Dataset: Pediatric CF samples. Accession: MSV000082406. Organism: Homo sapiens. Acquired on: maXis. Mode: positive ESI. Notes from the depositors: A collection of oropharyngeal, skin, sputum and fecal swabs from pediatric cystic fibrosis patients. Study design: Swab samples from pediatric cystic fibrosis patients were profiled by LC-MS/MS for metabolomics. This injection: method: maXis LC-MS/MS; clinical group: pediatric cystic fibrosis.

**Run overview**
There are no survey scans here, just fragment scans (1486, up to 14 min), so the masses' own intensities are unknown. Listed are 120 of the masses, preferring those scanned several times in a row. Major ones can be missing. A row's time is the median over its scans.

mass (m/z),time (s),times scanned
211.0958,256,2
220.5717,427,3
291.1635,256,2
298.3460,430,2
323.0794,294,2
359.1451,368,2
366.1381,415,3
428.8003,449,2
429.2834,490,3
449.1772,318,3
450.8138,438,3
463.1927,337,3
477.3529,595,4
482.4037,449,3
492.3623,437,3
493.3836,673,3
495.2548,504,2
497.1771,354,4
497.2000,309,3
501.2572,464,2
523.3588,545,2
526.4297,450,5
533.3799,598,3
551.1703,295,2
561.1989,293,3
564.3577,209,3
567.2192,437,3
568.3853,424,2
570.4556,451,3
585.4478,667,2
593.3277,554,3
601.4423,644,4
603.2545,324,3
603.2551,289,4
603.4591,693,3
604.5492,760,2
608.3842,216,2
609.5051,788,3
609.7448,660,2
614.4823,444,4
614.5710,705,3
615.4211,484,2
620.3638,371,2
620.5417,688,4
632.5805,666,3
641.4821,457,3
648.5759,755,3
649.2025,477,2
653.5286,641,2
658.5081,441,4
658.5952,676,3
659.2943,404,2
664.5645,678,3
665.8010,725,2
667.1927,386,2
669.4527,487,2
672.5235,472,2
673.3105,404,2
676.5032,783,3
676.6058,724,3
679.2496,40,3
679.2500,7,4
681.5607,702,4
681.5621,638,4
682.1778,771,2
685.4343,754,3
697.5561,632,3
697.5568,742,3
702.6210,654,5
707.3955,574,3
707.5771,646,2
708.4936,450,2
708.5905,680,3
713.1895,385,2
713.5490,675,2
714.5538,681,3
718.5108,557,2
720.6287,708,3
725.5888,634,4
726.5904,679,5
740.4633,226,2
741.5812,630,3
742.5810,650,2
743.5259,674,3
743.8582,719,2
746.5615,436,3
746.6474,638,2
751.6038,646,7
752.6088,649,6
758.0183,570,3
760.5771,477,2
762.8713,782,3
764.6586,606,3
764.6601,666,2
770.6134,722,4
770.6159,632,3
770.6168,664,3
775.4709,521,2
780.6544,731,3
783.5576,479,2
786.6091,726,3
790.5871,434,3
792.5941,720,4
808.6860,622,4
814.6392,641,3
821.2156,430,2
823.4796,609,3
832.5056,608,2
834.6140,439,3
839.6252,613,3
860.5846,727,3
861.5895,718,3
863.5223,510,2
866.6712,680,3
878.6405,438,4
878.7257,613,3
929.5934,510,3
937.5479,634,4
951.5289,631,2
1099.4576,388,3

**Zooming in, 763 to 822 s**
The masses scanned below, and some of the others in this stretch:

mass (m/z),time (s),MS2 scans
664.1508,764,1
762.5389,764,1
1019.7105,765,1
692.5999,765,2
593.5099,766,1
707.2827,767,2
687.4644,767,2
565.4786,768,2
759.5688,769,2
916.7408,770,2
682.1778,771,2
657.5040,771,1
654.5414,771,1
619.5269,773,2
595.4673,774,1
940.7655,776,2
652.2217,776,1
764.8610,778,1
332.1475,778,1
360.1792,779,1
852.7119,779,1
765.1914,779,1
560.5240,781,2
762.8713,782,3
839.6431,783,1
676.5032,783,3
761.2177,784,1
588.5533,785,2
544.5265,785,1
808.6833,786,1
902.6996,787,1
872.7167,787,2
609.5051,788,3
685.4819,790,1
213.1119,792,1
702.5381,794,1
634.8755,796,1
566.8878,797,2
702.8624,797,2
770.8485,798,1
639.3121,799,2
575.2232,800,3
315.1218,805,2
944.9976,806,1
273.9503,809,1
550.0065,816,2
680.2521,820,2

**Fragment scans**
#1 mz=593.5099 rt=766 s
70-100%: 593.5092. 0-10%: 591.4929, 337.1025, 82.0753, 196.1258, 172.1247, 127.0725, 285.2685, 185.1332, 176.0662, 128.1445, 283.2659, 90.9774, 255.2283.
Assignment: Ion formula probably C35H70NaO5+. This ion alone may not settle the call.

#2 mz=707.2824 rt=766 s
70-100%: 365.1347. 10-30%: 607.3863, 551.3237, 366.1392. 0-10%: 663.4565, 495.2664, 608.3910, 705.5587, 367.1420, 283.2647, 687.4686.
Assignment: Ion formula probably C40H44NaO10+. This scan alone may not settle the call.
Peaks: 365.1347 = C20H22NaO5+

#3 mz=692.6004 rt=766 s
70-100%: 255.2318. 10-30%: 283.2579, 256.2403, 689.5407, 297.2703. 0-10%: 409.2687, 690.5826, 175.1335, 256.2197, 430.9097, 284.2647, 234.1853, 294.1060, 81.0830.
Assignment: Formula candidates: C39H82NO8+ 0.20.

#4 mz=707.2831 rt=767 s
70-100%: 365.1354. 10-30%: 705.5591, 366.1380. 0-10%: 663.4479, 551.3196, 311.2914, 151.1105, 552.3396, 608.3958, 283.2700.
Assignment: Ion formula probably C40H44NaO10+. This scan alone may not settle the call.
Peaks: 151.1105 = C10H15O+

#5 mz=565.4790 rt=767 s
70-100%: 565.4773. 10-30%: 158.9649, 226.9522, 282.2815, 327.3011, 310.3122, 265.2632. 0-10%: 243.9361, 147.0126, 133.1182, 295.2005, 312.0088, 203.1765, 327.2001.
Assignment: Ion formula probably C33H66NaO5+. This ion alone may not settle the call. Some main peaks are unassigned, so the spectrum may be mixed.

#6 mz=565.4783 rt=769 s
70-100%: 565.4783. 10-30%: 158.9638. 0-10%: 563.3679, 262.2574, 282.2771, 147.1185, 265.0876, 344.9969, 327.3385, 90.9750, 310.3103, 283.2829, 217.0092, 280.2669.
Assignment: Ion formula probably C33H66NaO5+. This ion alone may not settle the call.

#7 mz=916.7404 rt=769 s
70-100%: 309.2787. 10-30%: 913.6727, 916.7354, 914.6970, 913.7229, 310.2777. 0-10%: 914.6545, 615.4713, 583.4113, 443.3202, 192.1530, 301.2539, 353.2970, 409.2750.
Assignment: Ion formula probably C59H98NO6+.
Peaks: 309.2787 = C20H37O2+; 916.7354 = C59H98NO6+ precursor

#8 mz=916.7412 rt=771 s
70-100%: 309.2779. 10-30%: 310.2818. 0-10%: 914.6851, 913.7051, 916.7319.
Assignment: Ion formula probably C52H102NO11+.
Peaks: 309.2779 = C20H37O2+; 916.7319 = C52H102NO11+ precursor
Structure candidates for C52H98O11 [M+NH4]+, most likely first: CCCCCCCCC=CCCCCCCCC(=O)OCCOCCOCCOCCOCCOCCOCCOCCOC(=O)CCCCCCCC=CCCCCCCCC (in silico), p=0.22; other, p=0.78

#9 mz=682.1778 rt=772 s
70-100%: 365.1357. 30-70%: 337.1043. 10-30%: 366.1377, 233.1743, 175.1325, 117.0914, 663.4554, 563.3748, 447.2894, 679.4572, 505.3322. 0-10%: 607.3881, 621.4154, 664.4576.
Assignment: Fragments with one fitting formula: 117.0914 C6H13O2+.

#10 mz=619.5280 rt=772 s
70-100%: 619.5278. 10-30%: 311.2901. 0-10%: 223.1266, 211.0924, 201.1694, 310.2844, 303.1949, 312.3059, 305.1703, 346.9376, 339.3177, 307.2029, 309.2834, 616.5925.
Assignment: Ion formula probably C39H71O5+. This scan alone may not settle the call.

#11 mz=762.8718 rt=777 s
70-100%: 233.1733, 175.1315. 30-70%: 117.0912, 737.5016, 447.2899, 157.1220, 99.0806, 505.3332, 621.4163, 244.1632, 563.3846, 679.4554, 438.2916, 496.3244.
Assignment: Fragments with one fitting formula: 157.1220 C9H17O2+, 117.0912 C6H13O2+, 99.0806 C6H11O+.

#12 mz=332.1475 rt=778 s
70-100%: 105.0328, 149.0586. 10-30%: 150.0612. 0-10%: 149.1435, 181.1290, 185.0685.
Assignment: [M+NH4]+ of C18H18O5; probably Diethylene glycol dibenzoate, O=C(OCCOCCOC(=O)c1ccccc1)c1ccccc1 or a near isomer. Class: Benzene and substituted derivatives.
Peaks: 105.0328 = C7H5O+; 149.0586 = C9H9O2+ (loss of C9H13NO3)
Structure candidates for C18H18O5 [M+NH4]+, most likely first: Diethylene glycol dibenzoate, O=C(OCCOCCOC(=O)c1ccccc1)c1ccccc1, p=0.47; other, p=0.53

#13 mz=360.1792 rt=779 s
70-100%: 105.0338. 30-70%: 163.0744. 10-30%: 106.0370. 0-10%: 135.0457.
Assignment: Ion formula probably C20H26NO5+.
Peaks: 105.0338 = C7H5O+; 163.0744 = C10H11O2+ (loss of C10H15NO3)
Structure candidates for C20H22O5 [M+NH4]+, most likely first: Di(propylene glycol) dibenzoate, CC(COCC(C)OC(=O)c1ccccc1)OC(=O)c1ccccc1, p=0.29; 2-(2-benzoyloxypropoxy)propyl benzoate, CC(COC(=O)c1ccccc1)OCC(C)OC(=O)c1ccccc1, p=0.19; 2-(1-benzoyloxypropan-2-yloxy)propyl benzoate, CC(COC(=O)c1ccccc1)OC(C)COC(=O)c1ccccc1, p=0.06; 3-(3-benzoyloxypropoxy)propyl benzoate, O=C(OCCCOCCCOC(=O)c1ccccc1)c1ccccc1, p=0.04; other, p=0.42

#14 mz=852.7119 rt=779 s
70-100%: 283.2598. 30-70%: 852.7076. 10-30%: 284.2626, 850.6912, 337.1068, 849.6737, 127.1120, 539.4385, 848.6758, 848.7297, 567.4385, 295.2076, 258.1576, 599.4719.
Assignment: Fragments with one fitting formula: 127.1120 C8H15O+.

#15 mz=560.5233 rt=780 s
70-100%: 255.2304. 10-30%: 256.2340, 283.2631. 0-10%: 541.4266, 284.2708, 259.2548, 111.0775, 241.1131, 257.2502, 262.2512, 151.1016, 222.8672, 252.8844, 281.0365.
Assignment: Ion C33H70NO5+, likely [M+NH4]+ of C33H66O5; structure open. This scan alone may not settle the call.
Peaks: 255.2304 = C16H31O2+; 262.2512 = C18H32N+; 283.2631 = C18H35O2+

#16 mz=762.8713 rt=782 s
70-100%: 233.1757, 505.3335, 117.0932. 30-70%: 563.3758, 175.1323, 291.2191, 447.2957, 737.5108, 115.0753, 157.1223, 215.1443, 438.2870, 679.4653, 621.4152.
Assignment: Fragments with one fitting formula: 157.1223 C9H17O2+, 115.0753 C6H11O2+.

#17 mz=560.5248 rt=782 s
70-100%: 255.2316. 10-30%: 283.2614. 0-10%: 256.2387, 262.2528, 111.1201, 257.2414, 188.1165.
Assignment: Ion C33H70NO5+, likely [M+NH4]+ of C33H66O5; structure open.
Peaks: 255.2316 = C16H31O2+; 262.2528 = C18H32N+; 283.2614 = C18H35O2+
Structure candidates for C33H66O5 [M+NH4]+, most likely first: CCCCCCCCCCCCCOCCOCCOCCOC(=O)CCCCCCCCCCCCC (in silico), p=0.11; other, p=0.89

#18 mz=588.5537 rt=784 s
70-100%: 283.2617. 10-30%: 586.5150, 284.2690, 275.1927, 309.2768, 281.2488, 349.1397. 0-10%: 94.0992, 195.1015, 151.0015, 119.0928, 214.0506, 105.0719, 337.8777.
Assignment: Formula candidates: C35H74NO5+ 0.30.

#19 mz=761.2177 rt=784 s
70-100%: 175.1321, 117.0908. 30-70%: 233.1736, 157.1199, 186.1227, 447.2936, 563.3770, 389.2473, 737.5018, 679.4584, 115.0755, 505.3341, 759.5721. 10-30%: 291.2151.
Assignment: Fragments with one fitting formula: 117.0908 C6H13O2+, 115.0755 C6H11O2+.

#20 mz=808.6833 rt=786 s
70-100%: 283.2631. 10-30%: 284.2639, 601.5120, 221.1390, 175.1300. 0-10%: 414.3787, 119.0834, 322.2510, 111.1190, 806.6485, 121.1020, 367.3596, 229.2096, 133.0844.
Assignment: Tentatively CCCCCCCCCCCCCCCC(=O)OCCOCCOCCOCCOCCOCCOCCOCCOCCCCCCCCCCCCC or a related isomer (C45H90O10, [M+NH4]+). This scan alone may not settle the call.
Peaks: 283.2631 = C18H35O2+; 322.2510 = C23H32N+

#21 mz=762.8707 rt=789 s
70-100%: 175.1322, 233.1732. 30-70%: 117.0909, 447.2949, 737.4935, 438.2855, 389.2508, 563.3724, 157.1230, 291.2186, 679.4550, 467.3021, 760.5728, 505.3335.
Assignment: Fragments with one fitting formula: 117.0909 C6H13O2+.

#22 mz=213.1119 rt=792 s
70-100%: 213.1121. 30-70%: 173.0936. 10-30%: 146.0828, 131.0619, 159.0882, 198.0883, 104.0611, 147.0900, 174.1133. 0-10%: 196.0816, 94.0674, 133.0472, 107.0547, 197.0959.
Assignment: Ion formula probably C12H13N4+. This scan alone may not settle the call.

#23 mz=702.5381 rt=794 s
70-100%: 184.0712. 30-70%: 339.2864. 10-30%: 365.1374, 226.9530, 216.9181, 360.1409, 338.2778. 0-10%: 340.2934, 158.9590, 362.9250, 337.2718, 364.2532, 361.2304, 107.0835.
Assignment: Ion formula probably C39H77NO7P+. This scan alone may not settle the call.

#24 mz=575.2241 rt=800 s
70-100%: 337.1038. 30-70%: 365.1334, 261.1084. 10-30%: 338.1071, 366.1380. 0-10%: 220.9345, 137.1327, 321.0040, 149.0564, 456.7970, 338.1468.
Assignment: Ion C31H36NaO9+, likely [M+Na]+ of C31H36O9; structure open.
Peaks: 137.1327 = C10H17+; 149.0564 = C7H10NaO2+; 261.1084 = C13H18NaO4+; 337.1038 = C18H18NaO5+; 365.1334 = C20H22NaO5+

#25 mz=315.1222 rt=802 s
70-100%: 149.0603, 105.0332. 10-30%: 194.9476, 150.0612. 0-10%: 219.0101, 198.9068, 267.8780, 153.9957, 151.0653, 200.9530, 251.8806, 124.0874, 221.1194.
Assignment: Composition C18H19O5+; not identified further. This scan alone may not settle the call.

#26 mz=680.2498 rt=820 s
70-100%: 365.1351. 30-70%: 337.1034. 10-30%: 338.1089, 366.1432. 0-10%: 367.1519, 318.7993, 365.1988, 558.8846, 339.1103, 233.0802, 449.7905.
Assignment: Formula candidates: C25H47NO18P+ 0.20.

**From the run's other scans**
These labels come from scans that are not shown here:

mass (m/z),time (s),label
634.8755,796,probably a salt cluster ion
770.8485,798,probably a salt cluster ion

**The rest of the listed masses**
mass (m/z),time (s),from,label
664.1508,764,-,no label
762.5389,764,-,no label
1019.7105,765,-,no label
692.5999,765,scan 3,no label
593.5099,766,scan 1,tentatively C35H70NaO5+
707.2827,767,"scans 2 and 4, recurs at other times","tentatively C40H44NaO10+ (perhaps background, or a peak's tail)"
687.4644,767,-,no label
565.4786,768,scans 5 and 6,tentatively C33H66NaO5+ (the spectrum may be mixed)
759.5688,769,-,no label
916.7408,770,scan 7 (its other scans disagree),tentatively C59H98NO6+
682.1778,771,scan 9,no label
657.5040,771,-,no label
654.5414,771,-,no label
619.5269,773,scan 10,tentatively C39H71O5+
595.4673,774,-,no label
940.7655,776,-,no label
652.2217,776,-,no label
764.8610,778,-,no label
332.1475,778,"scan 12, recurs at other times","likely Diethylene glycol dibenzoate or an isomer, C18H18O5 [M+NH4]+, usually a lab contaminant (perhaps background, or a peak's tail)"
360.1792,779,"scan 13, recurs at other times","tentatively C20H26NO5+ (perhaps background, or a peak's tail)"
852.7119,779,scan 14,no label
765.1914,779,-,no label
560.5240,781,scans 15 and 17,probably C33H66O5 [M+NH4]+
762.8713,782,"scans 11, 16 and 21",no label
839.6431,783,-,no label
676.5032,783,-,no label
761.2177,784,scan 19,no label
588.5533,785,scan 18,no label
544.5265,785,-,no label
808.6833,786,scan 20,"tentatively CCCCCCCCCCCCCCCC(=O)OCCOCCOCCOCCOCCOCCOCCOCCOCCCCCCCCCCCCC or an isomer, C45H90O10 [M+NH4]+, usually a lab contaminant"
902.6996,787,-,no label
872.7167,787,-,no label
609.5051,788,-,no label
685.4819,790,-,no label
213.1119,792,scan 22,tentatively C12H13N4+
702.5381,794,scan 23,tentatively C39H77NO7P+
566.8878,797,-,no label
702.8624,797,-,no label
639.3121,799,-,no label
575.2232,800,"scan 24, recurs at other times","probably C31H36O9 [M+Na]+ (perhaps background, or a peak's tail)"
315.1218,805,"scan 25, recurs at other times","probably C18H19O5+ (perhaps background, or a peak's tail)"
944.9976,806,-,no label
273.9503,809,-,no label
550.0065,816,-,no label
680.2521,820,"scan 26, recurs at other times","no label (perhaps background, or a peak's tail)"